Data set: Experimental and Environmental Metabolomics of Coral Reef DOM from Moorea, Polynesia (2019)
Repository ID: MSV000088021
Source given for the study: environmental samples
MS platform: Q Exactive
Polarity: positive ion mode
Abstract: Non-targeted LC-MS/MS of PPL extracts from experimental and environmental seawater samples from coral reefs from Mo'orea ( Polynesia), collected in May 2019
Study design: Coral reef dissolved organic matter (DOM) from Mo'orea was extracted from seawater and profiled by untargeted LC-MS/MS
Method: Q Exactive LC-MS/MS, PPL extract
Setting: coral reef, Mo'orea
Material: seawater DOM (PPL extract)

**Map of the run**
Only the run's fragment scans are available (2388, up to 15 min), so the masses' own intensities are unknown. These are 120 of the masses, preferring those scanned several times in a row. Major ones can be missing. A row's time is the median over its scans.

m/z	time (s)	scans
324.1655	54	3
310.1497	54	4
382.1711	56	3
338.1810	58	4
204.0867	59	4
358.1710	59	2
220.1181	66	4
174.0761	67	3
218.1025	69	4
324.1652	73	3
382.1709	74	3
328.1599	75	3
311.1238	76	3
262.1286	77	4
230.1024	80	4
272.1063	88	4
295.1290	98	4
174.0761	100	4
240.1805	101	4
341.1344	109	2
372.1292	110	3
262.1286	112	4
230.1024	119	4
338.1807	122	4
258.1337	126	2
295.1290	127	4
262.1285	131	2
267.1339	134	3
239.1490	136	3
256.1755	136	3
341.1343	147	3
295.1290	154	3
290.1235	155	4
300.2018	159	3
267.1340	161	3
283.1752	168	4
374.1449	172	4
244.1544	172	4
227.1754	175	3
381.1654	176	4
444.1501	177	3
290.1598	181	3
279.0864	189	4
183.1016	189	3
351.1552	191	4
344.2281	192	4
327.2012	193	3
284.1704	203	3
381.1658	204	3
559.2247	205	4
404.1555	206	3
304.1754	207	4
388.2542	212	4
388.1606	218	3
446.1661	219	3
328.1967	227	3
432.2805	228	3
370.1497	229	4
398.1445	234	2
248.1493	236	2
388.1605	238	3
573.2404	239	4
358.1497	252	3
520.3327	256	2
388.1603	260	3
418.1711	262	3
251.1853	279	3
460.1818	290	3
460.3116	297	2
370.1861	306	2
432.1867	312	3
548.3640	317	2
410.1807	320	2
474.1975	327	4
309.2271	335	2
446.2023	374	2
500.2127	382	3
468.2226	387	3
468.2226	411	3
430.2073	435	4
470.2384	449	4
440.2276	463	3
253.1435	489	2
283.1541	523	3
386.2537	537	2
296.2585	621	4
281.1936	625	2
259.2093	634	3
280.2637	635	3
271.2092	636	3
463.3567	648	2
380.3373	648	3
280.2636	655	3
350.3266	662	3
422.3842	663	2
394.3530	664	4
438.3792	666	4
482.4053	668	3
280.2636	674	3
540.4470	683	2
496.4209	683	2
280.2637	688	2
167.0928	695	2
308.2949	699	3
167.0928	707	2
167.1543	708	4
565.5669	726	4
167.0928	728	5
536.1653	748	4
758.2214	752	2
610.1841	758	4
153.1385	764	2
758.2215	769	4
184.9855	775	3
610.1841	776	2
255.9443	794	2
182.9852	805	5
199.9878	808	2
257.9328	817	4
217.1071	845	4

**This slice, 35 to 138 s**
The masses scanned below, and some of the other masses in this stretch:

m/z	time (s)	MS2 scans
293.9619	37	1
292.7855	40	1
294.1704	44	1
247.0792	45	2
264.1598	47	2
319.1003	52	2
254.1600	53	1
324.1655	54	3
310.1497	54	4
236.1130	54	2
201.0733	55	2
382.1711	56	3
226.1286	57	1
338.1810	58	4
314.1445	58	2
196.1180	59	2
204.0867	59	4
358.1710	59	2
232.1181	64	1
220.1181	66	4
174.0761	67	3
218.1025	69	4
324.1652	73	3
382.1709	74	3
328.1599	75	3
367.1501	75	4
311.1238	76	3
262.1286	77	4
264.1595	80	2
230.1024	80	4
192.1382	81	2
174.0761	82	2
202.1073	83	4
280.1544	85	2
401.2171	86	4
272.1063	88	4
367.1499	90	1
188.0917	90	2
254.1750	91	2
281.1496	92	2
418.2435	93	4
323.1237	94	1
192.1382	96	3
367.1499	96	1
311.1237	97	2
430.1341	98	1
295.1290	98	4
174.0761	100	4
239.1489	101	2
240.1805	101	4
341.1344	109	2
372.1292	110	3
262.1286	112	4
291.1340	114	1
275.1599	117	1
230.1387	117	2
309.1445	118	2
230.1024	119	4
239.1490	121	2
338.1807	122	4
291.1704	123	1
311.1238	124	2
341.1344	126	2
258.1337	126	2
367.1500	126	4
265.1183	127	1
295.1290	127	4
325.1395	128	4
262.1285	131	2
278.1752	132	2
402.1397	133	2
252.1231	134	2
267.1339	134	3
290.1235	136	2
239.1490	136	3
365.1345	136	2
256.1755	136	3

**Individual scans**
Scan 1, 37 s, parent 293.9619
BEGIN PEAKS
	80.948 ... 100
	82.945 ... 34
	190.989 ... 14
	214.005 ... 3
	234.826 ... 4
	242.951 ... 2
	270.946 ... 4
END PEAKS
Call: Reads as inorganic or metal-containing ion.

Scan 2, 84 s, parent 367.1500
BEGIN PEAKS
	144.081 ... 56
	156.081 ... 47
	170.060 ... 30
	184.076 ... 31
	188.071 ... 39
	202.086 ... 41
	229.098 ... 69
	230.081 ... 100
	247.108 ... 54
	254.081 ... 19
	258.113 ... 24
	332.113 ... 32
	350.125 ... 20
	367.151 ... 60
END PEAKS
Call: Formula C17H22N2O7 ([M+H]+), rings plus double bonds: 8. No structure assigned.
Peak assignments: 367.151 C17H23N2O7+ (precursor); 332.113 C17H18NO6+ (H2O + NH3 lost); 258.113 C15H16NO3+; 254.081 C15H12NO3+; 247.108 C13H15N2O3+; 230.081 C13H12NO3+; 229.098 C13H13N2O2+; 202.086 C12H12NO2+; 188.071 C11H10NO2+; 184.076 C12H10NO+; 170.060 C11H8NO+; 156.081 C11H10N+; 144.081 C10H10N+

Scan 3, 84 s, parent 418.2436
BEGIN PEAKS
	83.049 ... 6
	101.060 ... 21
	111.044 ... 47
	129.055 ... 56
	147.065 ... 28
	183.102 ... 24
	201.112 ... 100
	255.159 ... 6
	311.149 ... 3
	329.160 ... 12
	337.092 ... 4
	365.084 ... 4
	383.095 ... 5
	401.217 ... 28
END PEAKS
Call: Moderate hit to (AA-BD)2 cylic, O=C1CCCCC(=O)OCCCCOC(=O)CCCCC(=O)OCCCCO1; C20H32O8 as [M+NH4]+. The formula is firmer than the structure.
Peak assignments: 401.217 C20H33O8+ (NH3 lost); 255.159 C14H23O4+; 201.112 C10H17O4+; 183.102 C10H15O3+; 147.065 C6H11O4+; 129.055 C6H9O3+; 111.044 C6H7O2+; 101.060 C5H9O2+; 83.049 C5H7O+

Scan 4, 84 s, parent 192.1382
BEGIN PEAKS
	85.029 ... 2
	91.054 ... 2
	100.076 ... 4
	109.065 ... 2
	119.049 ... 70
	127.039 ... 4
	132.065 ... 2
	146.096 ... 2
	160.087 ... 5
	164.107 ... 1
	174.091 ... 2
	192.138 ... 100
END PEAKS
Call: The ion is C12H18NO+.
Peak assignments: 192.138 C12H18NO+ (precursor); 119.049 C8H7O+ (C4H11N lost); 100.076 C5H10NO+ (C7H8 lost)

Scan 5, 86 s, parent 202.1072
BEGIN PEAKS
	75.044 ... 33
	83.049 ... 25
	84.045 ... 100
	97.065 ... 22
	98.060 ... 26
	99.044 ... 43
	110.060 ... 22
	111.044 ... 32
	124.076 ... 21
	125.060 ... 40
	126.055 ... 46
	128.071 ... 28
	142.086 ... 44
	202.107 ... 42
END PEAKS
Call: The ion is C9H16NO4+.
Peak assignments: 202.107 C9H16NO4+ (precursor); 142.086 C7H12NO2+ (C2H4O2 lost); 128.071 C6H10NO2+ (C3H6O2 lost); 126.055 C6H8NO2+ (C3H8O2 lost); 125.060 C7H9O2+ (C2H7NO2 lost); 124.076 C7H10NO+ (C2H6O3 lost); 111.044 C6H7O2+ (C3H9NO2 lost); 110.060 C6H8NO+ (C3H8O3 lost); 99.044 C5H7O2+; 98.060 C5H8NO+; 97.065 C6H9O+; 84.045 C4H6NO+; 83.049 C5H7O+; 75.044 C3H7O2+

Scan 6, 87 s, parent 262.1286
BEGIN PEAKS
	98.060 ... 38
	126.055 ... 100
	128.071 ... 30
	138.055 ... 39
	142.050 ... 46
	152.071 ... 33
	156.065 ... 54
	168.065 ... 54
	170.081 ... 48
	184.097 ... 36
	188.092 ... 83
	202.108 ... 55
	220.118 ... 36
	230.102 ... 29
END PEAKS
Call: Ion C11H20NO6+, likely [M+H]+ of C11H19NO6; structure open.
Peak assignments: 230.102 C10H16NO5+ (CH4O lost); 220.118 C9H18NO5+ (C2H2O lost); 202.108 C9H16NO4+ (C2H4O2 lost); 188.092 C8H14NO4+ (C3H6O2 lost); 184.097 C9H14NO3+ (C2H6O3 lost); 170.081 C8H12NO3+ (C3H8O3 lost); 168.065 C8H10NO3+; 156.065 C7H10NO3+; 152.071 C8H10NO2+; 142.050 C6H8NO3+; 138.055 C7H8NO2+; 128.071 C6H10NO2+; 126.055 C6H8NO2+; 98.060 C5H8NO+

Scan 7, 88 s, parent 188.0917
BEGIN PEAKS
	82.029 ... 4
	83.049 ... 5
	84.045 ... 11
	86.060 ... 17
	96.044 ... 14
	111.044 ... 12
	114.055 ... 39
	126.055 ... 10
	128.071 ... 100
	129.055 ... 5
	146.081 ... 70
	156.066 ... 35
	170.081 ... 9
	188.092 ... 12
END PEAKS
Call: The ion is C8H14NO4+. Possibly formed in the source.
Peak assignments: 188.092 C8H14NO4+ (precursor); 170.081 C8H12NO3+ (H2O lost); 156.066 C7H10NO3+ (CH4O lost); 146.081 C6H12NO3+ (C2H2O lost); 129.055 C6H9O3+ (C2H5NO lost); 128.071 C6H10NO2+ (C2H4O2 lost); 126.055 C6H8NO2+ (C2H6O2 lost); 114.055 C5H8NO2+ (C3H6O2 lost); 111.044 C6H7O2+ (C2H7NO2 lost); 96.044 C5H6NO+ (C3H8O3 lost); 86.060 C4H8NO+; 84.045 C4H6NO+; 83.049 C5H7O+; 82.029 C4H4NO+

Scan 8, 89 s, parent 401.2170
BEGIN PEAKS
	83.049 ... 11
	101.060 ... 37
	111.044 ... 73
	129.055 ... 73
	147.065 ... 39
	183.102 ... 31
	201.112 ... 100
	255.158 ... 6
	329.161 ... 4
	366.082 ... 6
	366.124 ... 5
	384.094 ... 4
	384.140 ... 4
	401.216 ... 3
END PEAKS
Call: The ion is C20H33O8+.
Peak assignments: 401.216 C20H33O8+ (precursor); 201.112 C10H17O4+; 183.102 C10H15O3+; 147.065 C6H11O4+; 129.055 C6H9O3+; 111.044 C6H7O2+; 101.060 C5H9O2+; 83.049 C5H7O+

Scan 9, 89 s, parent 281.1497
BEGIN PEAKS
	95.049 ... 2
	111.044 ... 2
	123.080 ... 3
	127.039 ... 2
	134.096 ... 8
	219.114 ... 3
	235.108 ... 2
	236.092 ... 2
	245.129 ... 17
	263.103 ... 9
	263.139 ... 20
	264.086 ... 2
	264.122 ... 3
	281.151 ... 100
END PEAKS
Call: The ion is C14H21N2O4+.
Peak assignments: 281.151 C14H21N2O4+ (precursor); 263.139 C14H19N2O3+ (H2O lost); 245.129 C14H17N2O2+ (2 H2O lost); 236.092 C12H14NO4+ (C2H7N lost); 235.108 C12H15N2O3+ (C2H6O lost); 134.096 C9H12N+; 127.039 C6H7O3+; 123.080 C8H11O+; 111.044 C6H7O2+; 95.049 C6H7O+

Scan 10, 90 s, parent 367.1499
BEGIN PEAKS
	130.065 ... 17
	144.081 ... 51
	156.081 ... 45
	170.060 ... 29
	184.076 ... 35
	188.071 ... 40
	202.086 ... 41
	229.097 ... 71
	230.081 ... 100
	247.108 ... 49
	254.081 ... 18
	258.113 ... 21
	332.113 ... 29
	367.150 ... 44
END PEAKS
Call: Formula only (level 4): C17H22N2O7, [M+H]+.
Peak assignments: 367.150 C17H23N2O7+ (precursor); 332.113 C17H18NO6+ (H2O + NH3 lost); 258.113 C15H16NO3+; 254.081 C15H12NO3+; 247.108 C13H15N2O3+; 230.081 C13H12NO3+; 229.097 C13H13N2O2+; 202.086 C12H12NO2+; 188.071 C11H10NO2+; 184.076 C12H10NO+; 170.060 C11H8NO+; 156.081 C11H10N+; 144.081 C10H10N+; 130.065 C9H8N+

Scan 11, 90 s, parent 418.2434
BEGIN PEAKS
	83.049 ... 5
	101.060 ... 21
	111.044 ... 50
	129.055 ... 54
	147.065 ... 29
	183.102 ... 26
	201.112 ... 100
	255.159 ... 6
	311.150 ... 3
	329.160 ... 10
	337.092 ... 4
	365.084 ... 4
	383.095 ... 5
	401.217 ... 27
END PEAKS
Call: The ion is C20H36NO8+.
Peak assignments: 401.217 C20H33O8+ (NH3 lost); 329.160 C16H25O7+ (C4H11NO lost); 255.159 C14H23O4+; 201.112 C10H17O4+; 183.102 C10H15O3+; 147.065 C6H11O4+; 129.055 C6H9O3+; 111.044 C6H7O2+; 101.060 C5H9O2+; 83.049 C5H7O+

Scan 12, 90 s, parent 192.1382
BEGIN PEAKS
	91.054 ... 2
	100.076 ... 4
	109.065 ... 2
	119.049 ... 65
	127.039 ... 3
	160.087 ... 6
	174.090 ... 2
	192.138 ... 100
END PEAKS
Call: The ion is C12H18NO+. Class: Benzene and substituted derivatives.
Peak assignments: 192.138 C12H18NO+ (precursor); 119.049 C8H7O+ (C4H11N lost); 100.076 C5H10NO+ (C7H8 lost)

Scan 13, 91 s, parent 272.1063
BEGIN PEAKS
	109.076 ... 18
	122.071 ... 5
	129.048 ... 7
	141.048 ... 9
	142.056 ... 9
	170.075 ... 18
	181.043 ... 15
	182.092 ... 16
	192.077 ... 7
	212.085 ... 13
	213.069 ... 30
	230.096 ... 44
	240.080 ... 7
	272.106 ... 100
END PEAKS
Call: Ion C11H18N3O3S+, likely [M+H]+ of C11H17N3O3S; structure open. Class: Carboxylic acids and derivatives.
Peak assignments: 272.106 C11H18N3O3S+ (precursor); 240.080 C10H14N3O2S+ (CH4O lost); 230.096 C9H16N3O2S+ (C2H2O lost); 213.069 C9H13N2O2S+ (C2H5NO lost); 212.085 C9H14N3OS+ (C2H4O2 lost); 192.077 C9H10N3O2+; 182.092 C8H12N3O2+ (C3H6OS lost); 181.043 C8H9N2OS+ (C3H9NO2 lost); 170.075 C7H12N3S+; 141.048 C6H9N2S+; 129.048 C5H9N2S+; 122.071 C6H8N3+; 109.076 C6H9N2+
Possible structures for C11H17N3O3S [M+H]+ (probability): COC(=O)C(Cc1c(SC)ncn1C)NC(C)=O (in silico) 0.11; none of these 0.89

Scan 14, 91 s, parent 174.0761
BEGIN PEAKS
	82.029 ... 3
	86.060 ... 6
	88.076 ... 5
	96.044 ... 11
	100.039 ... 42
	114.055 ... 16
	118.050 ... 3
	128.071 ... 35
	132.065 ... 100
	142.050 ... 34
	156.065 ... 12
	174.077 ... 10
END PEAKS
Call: Ion C7H12NO4+, likely [M+H]+ of C7H11NO4; structure open.
Peak assignments: 174.077 C7H12NO4+ (precursor); 156.065 C7H10NO3+ (H2O lost); 142.050 C6H8NO3+ (CH4O lost); 132.065 C5H10NO3+ (C2H2O lost); 128.071 C6H10NO2+ (CH2O2 lost); 114.055 C5H8NO2+ (C2H4O2 lost); 100.039 C4H6NO2+ (C3H6O2 lost); 96.044 C5H6NO+ (C2H6O3 lost); 88.076 C4H10NO+ (C3H2O3 lost); 86.060 C4H8NO+ (C3H4O3 lost)

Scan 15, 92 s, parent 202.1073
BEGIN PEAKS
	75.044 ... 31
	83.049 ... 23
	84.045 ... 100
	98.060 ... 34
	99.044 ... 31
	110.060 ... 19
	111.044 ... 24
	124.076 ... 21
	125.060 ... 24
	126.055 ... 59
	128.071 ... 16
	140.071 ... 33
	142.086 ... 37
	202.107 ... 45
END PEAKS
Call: The ion is C9H16NO4+.
Peak assignments: 202.107 C9H16NO4+ (precursor); 142.086 C7H12NO2+ (C2H4O2 lost); 140.071 C7H10NO2+ (C2H6O2 lost); 128.071 C6H10NO2+ (C3H6O2 lost); 126.055 C6H8NO2+ (C3H8O2 lost); 125.060 C7H9O2+ (C2H7NO2 lost); 124.076 C7H10NO+ (C2H6O3 lost); 111.044 C6H7O2+ (C3H9NO2 lost); 110.060 C6H8NO+ (C3H8O3 lost); 99.044 C5H7O2+; 98.060 C5H8NO+; 84.045 C4H6NO+; 83.049 C5H7O+; 75.044 C3H7O2+

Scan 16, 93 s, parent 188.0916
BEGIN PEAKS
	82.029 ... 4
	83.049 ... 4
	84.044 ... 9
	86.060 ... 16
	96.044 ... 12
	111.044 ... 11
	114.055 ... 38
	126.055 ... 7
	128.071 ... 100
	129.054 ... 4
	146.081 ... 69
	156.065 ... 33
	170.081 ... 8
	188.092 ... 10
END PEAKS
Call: The ion is C8H14NO4+. Class: Organooxygen compounds.
Peak assignments: 188.092 C8H14NO4+ (precursor); 170.081 C8H12NO3+ (H2O lost); 156.065 C7H10NO3+ (CH4O lost); 146.081 C6H12NO3+ (C2H2O lost); 129.054 C6H9O3+ (C2H5NO lost); 128.071 C6H10NO2+ (C2H4O2 lost); 126.055 C6H8NO2+ (C2H6O2 lost); 114.055 C5H8NO2+ (C3H6O2 lost); 111.044 C6H7O2+ (C2H7NO2 lost); 96.044 C5H6NO+ (C3H8O3 lost); 86.060 C4H8NO+; 84.044 C4H6NO+; 83.049 C5H7O+; 82.029 C4H4NO+

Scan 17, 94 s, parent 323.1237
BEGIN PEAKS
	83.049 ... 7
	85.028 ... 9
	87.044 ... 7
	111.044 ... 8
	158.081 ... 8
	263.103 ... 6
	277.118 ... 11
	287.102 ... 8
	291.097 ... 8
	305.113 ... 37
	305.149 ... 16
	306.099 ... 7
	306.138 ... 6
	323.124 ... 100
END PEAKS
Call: The ion is C15H19N2O6+.
Peak assignments: 323.124 C15H19N2O6+ (precursor); 305.113 C15H17N2O5+ (H2O lost); 291.097 C14H15N2O5+ (CH4O lost); 277.118 C14H17N2O4+ (CH2O2 lost); 263.103 C13H15N2O4+ (C2H4O2 lost); 158.081 C7H12NO3+; 111.044 C6H7O2+; 87.044 C4H7O2+; 85.028 C4H5O2+; 83.049 C5H7O+

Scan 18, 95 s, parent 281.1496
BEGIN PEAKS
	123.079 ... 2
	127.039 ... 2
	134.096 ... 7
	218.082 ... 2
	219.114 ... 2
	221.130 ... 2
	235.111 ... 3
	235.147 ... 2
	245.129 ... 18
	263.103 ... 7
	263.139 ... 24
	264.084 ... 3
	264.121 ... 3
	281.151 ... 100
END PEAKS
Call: The ion is C14H21N2O4+.
Peak assignments: 281.151 C14H21N2O4+ (precursor); 263.139 C14H19N2O3+ (H2O lost); 245.129 C14H17N2O2+ (2 H2O lost); 134.096 C9H12N+; 127.039 C6H7O3+

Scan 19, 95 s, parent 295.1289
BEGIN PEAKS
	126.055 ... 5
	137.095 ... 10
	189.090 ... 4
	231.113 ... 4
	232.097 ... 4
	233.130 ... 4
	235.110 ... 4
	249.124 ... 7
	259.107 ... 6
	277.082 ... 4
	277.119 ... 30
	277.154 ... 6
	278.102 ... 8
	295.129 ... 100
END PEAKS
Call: The ion is C14H19N2O5+.
Peak assignments: 295.129 C14H19N2O5+ (precursor); 278.102 C14H16NO5+ (NH3 lost); 277.119 C14H17N2O4+ (H2O lost); 259.107 C14H15N2O3+ (2 H2O lost); 249.124 C13H17N2O3+ (CH2O2 lost); 232.097 C13H14NO3+ (CH5NO2 lost); 231.113 C13H15N2O2+ (CH2O2 + H2O lost); 126.055 C6H8NO2+

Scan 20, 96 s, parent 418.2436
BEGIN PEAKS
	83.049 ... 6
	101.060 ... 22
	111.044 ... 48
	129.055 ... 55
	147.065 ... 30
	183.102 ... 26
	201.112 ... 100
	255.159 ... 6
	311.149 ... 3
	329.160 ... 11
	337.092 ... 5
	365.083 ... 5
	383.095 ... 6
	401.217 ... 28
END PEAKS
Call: The ion is C20H36NO8+.
Peak assignments: 401.217 C20H33O8+ (NH3 lost); 329.160 C16H25O7+ (C4H11NO lost); 255.159 C14H23O4+; 201.112 C10H17O4+; 183.102 C10H15O3+; 147.065 C6H11O4+; 129.055 C6H9O3+; 111.044 C6H7O2+; 101.060 C5H9O2+; 83.049 C5H7O+

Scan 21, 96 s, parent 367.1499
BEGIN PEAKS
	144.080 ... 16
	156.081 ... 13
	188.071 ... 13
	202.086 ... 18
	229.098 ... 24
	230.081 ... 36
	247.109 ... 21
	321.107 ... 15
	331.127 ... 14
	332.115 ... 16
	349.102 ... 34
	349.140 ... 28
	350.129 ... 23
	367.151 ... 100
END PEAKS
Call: Ion C17H23N2O7+, likely [M+H]+ of C17H22N2O7; structure open.
Peak assignments: 367.151 C17H23N2O7+ (precursor); 349.140 C17H21N2O6+ (H2O lost); 247.109 C13H15N2O3+; 230.081 C13H12NO3+; 202.086 C12H12NO2+; 188.071 C11H10NO2+; 156.081 C11H10N+; 144.080 C10H10N+

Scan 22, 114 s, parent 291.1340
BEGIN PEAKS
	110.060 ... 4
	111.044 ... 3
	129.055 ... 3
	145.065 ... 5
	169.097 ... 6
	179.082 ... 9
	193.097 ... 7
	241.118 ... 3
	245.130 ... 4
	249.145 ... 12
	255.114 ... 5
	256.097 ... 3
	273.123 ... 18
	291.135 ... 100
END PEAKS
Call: The ion is C15H19N2O4+.
Peak assignments: 291.135 C15H19N2O4+ (precursor); 273.123 C15H17N2O3+ (H2O lost); 256.097 C15H14NO3+ (H2O + NH3 lost); 255.114 C15H15N2O2+ (2 H2O lost); 241.118 C11H17N2O4+ (C4H2 lost); 193.097 C10H13N2O2+ (C5H6O2 lost); 179.082 C9H11N2O2+; 169.097 C8H13N2O2+; 145.065 C10H9O+; 129.055 C6H9O3+; 111.044 C6H7O2+; 110.060 C6H8NO+

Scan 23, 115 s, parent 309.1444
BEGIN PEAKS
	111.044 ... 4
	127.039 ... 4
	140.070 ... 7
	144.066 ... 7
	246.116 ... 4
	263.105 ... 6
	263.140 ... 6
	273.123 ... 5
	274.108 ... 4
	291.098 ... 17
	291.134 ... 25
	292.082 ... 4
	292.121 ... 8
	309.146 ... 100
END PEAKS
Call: The ion is C15H21N2O5+.
Peak assignments: 309.146 C15H21N2O5+ (precursor); 291.134 C15H19N2O4+ (H2O lost); 274.108 C15H16NO4+ (H2O + NH3 lost); 273.123 C15H17N2O3+ (2 H2O lost); 144.066 C6H10NO3+; 140.070 C7H10NO2+; 127.039 C6H7O3+; 111.044 C6H7O2+

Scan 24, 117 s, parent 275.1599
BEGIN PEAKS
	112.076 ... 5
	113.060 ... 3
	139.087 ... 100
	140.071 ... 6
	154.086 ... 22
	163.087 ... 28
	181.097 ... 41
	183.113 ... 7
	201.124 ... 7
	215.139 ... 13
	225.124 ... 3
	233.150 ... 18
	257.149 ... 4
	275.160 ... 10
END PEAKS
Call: The ion is C12H23N2O5+.
Peak assignments: 275.160 C12H23N2O5+ (precursor); 233.150 C10H21N2O4+ (C2H2O lost); 215.139 C10H19N2O3+ (C2H4O2 lost); 201.124 C9H17N2O3+ (C3H6O2 lost); 183.113 C9H15N2O2+ (C3H8O3 lost); 181.097 C9H13N2O2+; 163.087 C9H11N2O+; 154.086 C8H12NO2+; 140.071 C7H10NO2+; 139.087 C7H11N2O+; 112.076 C6H10NO+

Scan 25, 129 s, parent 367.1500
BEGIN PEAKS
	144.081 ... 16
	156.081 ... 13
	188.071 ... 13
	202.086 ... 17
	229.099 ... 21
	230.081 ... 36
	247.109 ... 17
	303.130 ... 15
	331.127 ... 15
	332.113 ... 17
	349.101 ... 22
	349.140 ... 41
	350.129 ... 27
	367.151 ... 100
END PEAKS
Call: Ion C17H23N2O7+, likely [M+H]+ of C17H22N2O7; structure open.
Peak assignments: 367.151 C17H23N2O7+ (precursor); 349.140 C17H21N2O6+ (H2O lost); 332.113 C17H18NO6+ (H2O + NH3 lost); 230.081 C13H12NO3+; 202.086 C12H12NO2+; 188.071 C11H10NO2+; 156.081 C11H10N+; 144.081 C10H10N+

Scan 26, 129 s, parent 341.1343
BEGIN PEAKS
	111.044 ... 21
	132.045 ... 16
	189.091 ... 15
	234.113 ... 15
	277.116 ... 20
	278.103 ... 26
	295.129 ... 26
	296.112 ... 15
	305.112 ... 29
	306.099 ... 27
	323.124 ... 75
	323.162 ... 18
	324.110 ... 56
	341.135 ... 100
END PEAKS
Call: The ion is C15H21N2O7+.
Peak assignments: 341.135 C15H21N2O7+ (precursor); 323.124 C15H19N2O6+ (H2O lost); 295.129 C14H19N2O5+ (CH2O2 lost); 278.103 C14H16NO5+ (CH5NO2 lost); 234.113 C13H16NO3+; 189.091 C12H13O2+; 132.045 C8H6NO+; 111.044 C6H7O2+

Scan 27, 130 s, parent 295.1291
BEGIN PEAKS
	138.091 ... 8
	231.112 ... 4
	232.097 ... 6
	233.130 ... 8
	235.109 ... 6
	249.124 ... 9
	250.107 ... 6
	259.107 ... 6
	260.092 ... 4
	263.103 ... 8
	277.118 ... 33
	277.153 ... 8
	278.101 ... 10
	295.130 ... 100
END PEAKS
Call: The ion is C14H19N2O5+.
Peak assignments: 295.130 C14H19N2O5+ (precursor); 277.118 C14H17N2O4+ (H2O lost); 263.103 C13H15N2O4+ (CH4O lost); 260.092 C14H14NO4+ (H2O + NH3 lost); 249.124 C13H17N2O3+ (CH2O2 lost); 233.130 C13H17N2O2+ (CH2O3 lost); 232.097 C13H14NO3+ (CH5NO2 lost); 231.112 C13H15N2O2+ (CH2O2 + H2O lost); 138.091 C8H12NO+

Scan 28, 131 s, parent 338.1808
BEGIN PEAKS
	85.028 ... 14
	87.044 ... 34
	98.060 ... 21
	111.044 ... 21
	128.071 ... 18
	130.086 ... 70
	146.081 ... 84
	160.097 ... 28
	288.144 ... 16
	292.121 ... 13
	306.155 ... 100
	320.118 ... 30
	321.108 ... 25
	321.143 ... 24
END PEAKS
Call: Ion C14H28NO8+, likely [M+H]+ of C14H27NO8; structure open. Class: Organooxygen compounds.
Peak assignments: 306.155 C13H24NO7+ (CH4O lost); 288.144 C13H22NO6+; 160.097 C7H14NO3+; 146.081 C6H12NO3+; 130.086 C6H12NO2+; 128.071 C6H10NO2+; 111.044 C6H7O2+; 98.060 C5H8NO+; 87.044 C4H7O2+; 85.028 C4H5O2+

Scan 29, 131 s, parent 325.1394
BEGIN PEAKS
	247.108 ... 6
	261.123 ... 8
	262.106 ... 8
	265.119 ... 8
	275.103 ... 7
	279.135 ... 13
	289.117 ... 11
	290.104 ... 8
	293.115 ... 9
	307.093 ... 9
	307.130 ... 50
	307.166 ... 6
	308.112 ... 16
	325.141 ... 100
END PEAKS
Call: The ion is C15H21N2O6+.
Peak assignments: 325.141 C15H21N2O6+ (precursor); 307.130 C15H19N2O5+ (H2O lost); 279.135 C14H19N2O4+ (CH2O2 lost); 275.103 C14H15N2O4+; 265.119 C13H17N2O4+ (C2H4O2 lost); 261.123 C14H17N2O3+ (CH2O2 + H2O lost); 247.108 C13H15N2O3+ (C2H6O3 lost)

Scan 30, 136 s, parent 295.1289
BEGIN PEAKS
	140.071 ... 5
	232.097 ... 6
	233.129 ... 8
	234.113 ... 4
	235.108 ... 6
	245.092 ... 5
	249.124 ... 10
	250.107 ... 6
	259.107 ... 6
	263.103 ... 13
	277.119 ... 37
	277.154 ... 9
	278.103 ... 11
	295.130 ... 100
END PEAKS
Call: The ion is C14H19N2O5+.
Peak assignments: 295.130 C14H19N2O5+ (precursor); 278.103 C14H16NO5+ (NH3 lost); 277.119 C14H17N2O4+ (H2O lost); 263.103 C13H15N2O4+ (CH4O lost); 259.107 C14H15N2O3+ (2 H2O lost); 250.107 C13H16NO4+ (CH3NO lost); 249.124 C13H17N2O3+ (CH2O2 lost); 245.092 C13H13N2O3+; 235.108 C12H15N2O3+ (C2H4O2 lost); 234.113 C13H16NO3+ (CH3NO2 lost); 233.129 C13H17N2O2+ (CH2O3 lost); 232.097 C13H14NO3+ (CH5NO2 lost); 140.071 C7H10NO2+

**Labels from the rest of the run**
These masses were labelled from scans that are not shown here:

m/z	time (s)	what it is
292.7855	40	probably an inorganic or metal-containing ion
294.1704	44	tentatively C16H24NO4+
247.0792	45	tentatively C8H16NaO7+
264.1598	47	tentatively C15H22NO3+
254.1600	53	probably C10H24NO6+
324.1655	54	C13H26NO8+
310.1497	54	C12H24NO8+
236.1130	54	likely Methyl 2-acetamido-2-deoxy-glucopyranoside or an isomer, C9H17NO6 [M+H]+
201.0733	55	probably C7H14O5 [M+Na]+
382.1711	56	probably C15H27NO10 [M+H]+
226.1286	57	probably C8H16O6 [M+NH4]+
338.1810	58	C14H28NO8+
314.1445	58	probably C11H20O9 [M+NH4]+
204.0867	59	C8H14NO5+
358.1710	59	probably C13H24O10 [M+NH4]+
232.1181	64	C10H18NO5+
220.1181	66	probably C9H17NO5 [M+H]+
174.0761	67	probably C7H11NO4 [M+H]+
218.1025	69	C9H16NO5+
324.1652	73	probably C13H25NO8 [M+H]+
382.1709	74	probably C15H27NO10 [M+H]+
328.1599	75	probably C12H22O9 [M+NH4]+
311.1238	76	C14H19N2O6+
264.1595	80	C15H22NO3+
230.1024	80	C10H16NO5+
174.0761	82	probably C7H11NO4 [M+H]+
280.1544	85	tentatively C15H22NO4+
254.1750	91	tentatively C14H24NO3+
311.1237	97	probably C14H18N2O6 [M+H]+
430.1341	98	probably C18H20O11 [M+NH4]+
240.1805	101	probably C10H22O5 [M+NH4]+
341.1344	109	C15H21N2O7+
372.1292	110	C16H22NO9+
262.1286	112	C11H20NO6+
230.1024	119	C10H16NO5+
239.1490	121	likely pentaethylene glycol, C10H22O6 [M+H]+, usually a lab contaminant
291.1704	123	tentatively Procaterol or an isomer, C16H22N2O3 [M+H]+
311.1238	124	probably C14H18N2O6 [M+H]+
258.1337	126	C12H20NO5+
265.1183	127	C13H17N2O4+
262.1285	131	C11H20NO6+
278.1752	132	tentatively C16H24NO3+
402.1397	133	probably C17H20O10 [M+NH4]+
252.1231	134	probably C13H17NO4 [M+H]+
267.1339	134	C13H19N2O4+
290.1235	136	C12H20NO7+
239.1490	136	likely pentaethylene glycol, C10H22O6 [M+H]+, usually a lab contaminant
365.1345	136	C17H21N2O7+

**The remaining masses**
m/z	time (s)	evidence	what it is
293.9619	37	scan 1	probably an inorganic or metal-containing ion
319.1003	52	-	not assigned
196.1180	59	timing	probably [M+NH4]+ of the molecule that gives 201.0733 (C7H14O5)
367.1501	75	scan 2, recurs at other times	probably C17H22N2O7 [M+H]+ (perhaps background, or a peak's tail)
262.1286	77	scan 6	probably C11H19NO6 [M+H]+
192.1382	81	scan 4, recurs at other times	C12H18NO+ (perhaps background, or a peak's tail)
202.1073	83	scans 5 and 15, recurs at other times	C9H16NO4+ (perhaps background, or a peak's tail)
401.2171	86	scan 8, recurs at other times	C20H33O8+ (perhaps background, or a peak's tail)
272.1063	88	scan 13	probably C11H17N3O3S [M+H]+
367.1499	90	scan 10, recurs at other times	probably C17H22N2O7 [M+H]+ (perhaps background, or a peak's tail)
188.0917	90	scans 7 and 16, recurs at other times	C8H14NO4+ (perhaps background, or a peak's tail)
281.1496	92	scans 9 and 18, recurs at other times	C14H21N2O4+ (perhaps background, or a peak's tail)
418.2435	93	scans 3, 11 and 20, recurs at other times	tentatively (AA-BD)2 cylic or an isomer, C20H32O8 [M+NH4]+, usually a lab contaminant (perhaps background, or a peak's tail)
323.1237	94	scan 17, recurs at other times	C15H19N2O6+ (perhaps background, or a peak's tail)
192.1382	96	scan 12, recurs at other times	C12H18NO+ (perhaps background, or a peak's tail)
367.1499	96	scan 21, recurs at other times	probably C17H22N2O7 [M+H]+ (perhaps background, or a peak's tail)
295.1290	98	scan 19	C14H19N2O5+
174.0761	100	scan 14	probably C7H11NO4 [M+H]+
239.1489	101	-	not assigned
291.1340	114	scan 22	C15H19N2O4+
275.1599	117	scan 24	C12H23N2O5+
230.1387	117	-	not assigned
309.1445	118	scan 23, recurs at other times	C15H21N2O5+ (perhaps background, or a peak's tail)
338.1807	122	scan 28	probably C14H27NO8 [M+H]+
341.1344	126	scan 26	C15H21N2O7+
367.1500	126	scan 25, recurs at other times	probably C17H22N2O7 [M+H]+ (perhaps background, or a peak's tail)
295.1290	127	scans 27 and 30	C14H19N2O5+
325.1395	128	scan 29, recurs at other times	C15H21N2O6+ (perhaps background, or a peak's tail)
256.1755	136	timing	probably [M+NH4]+ of the molecule that gives 239.1490 (likely pentaethylene glycol), usually a lab contaminant

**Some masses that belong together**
- At 55 s, 2 masses probably come from one molecule, C7H14O5: 201.0733 [M+Na]+ and 196.1180 [M+NH4]+.
- At 136 s, 2 masses probably come from one molecule, likely pentaethylene glycol (C10H22O6), usually a lab contaminant: 239.1490 [M+H]+ and 256.1755 [M+NH4]+.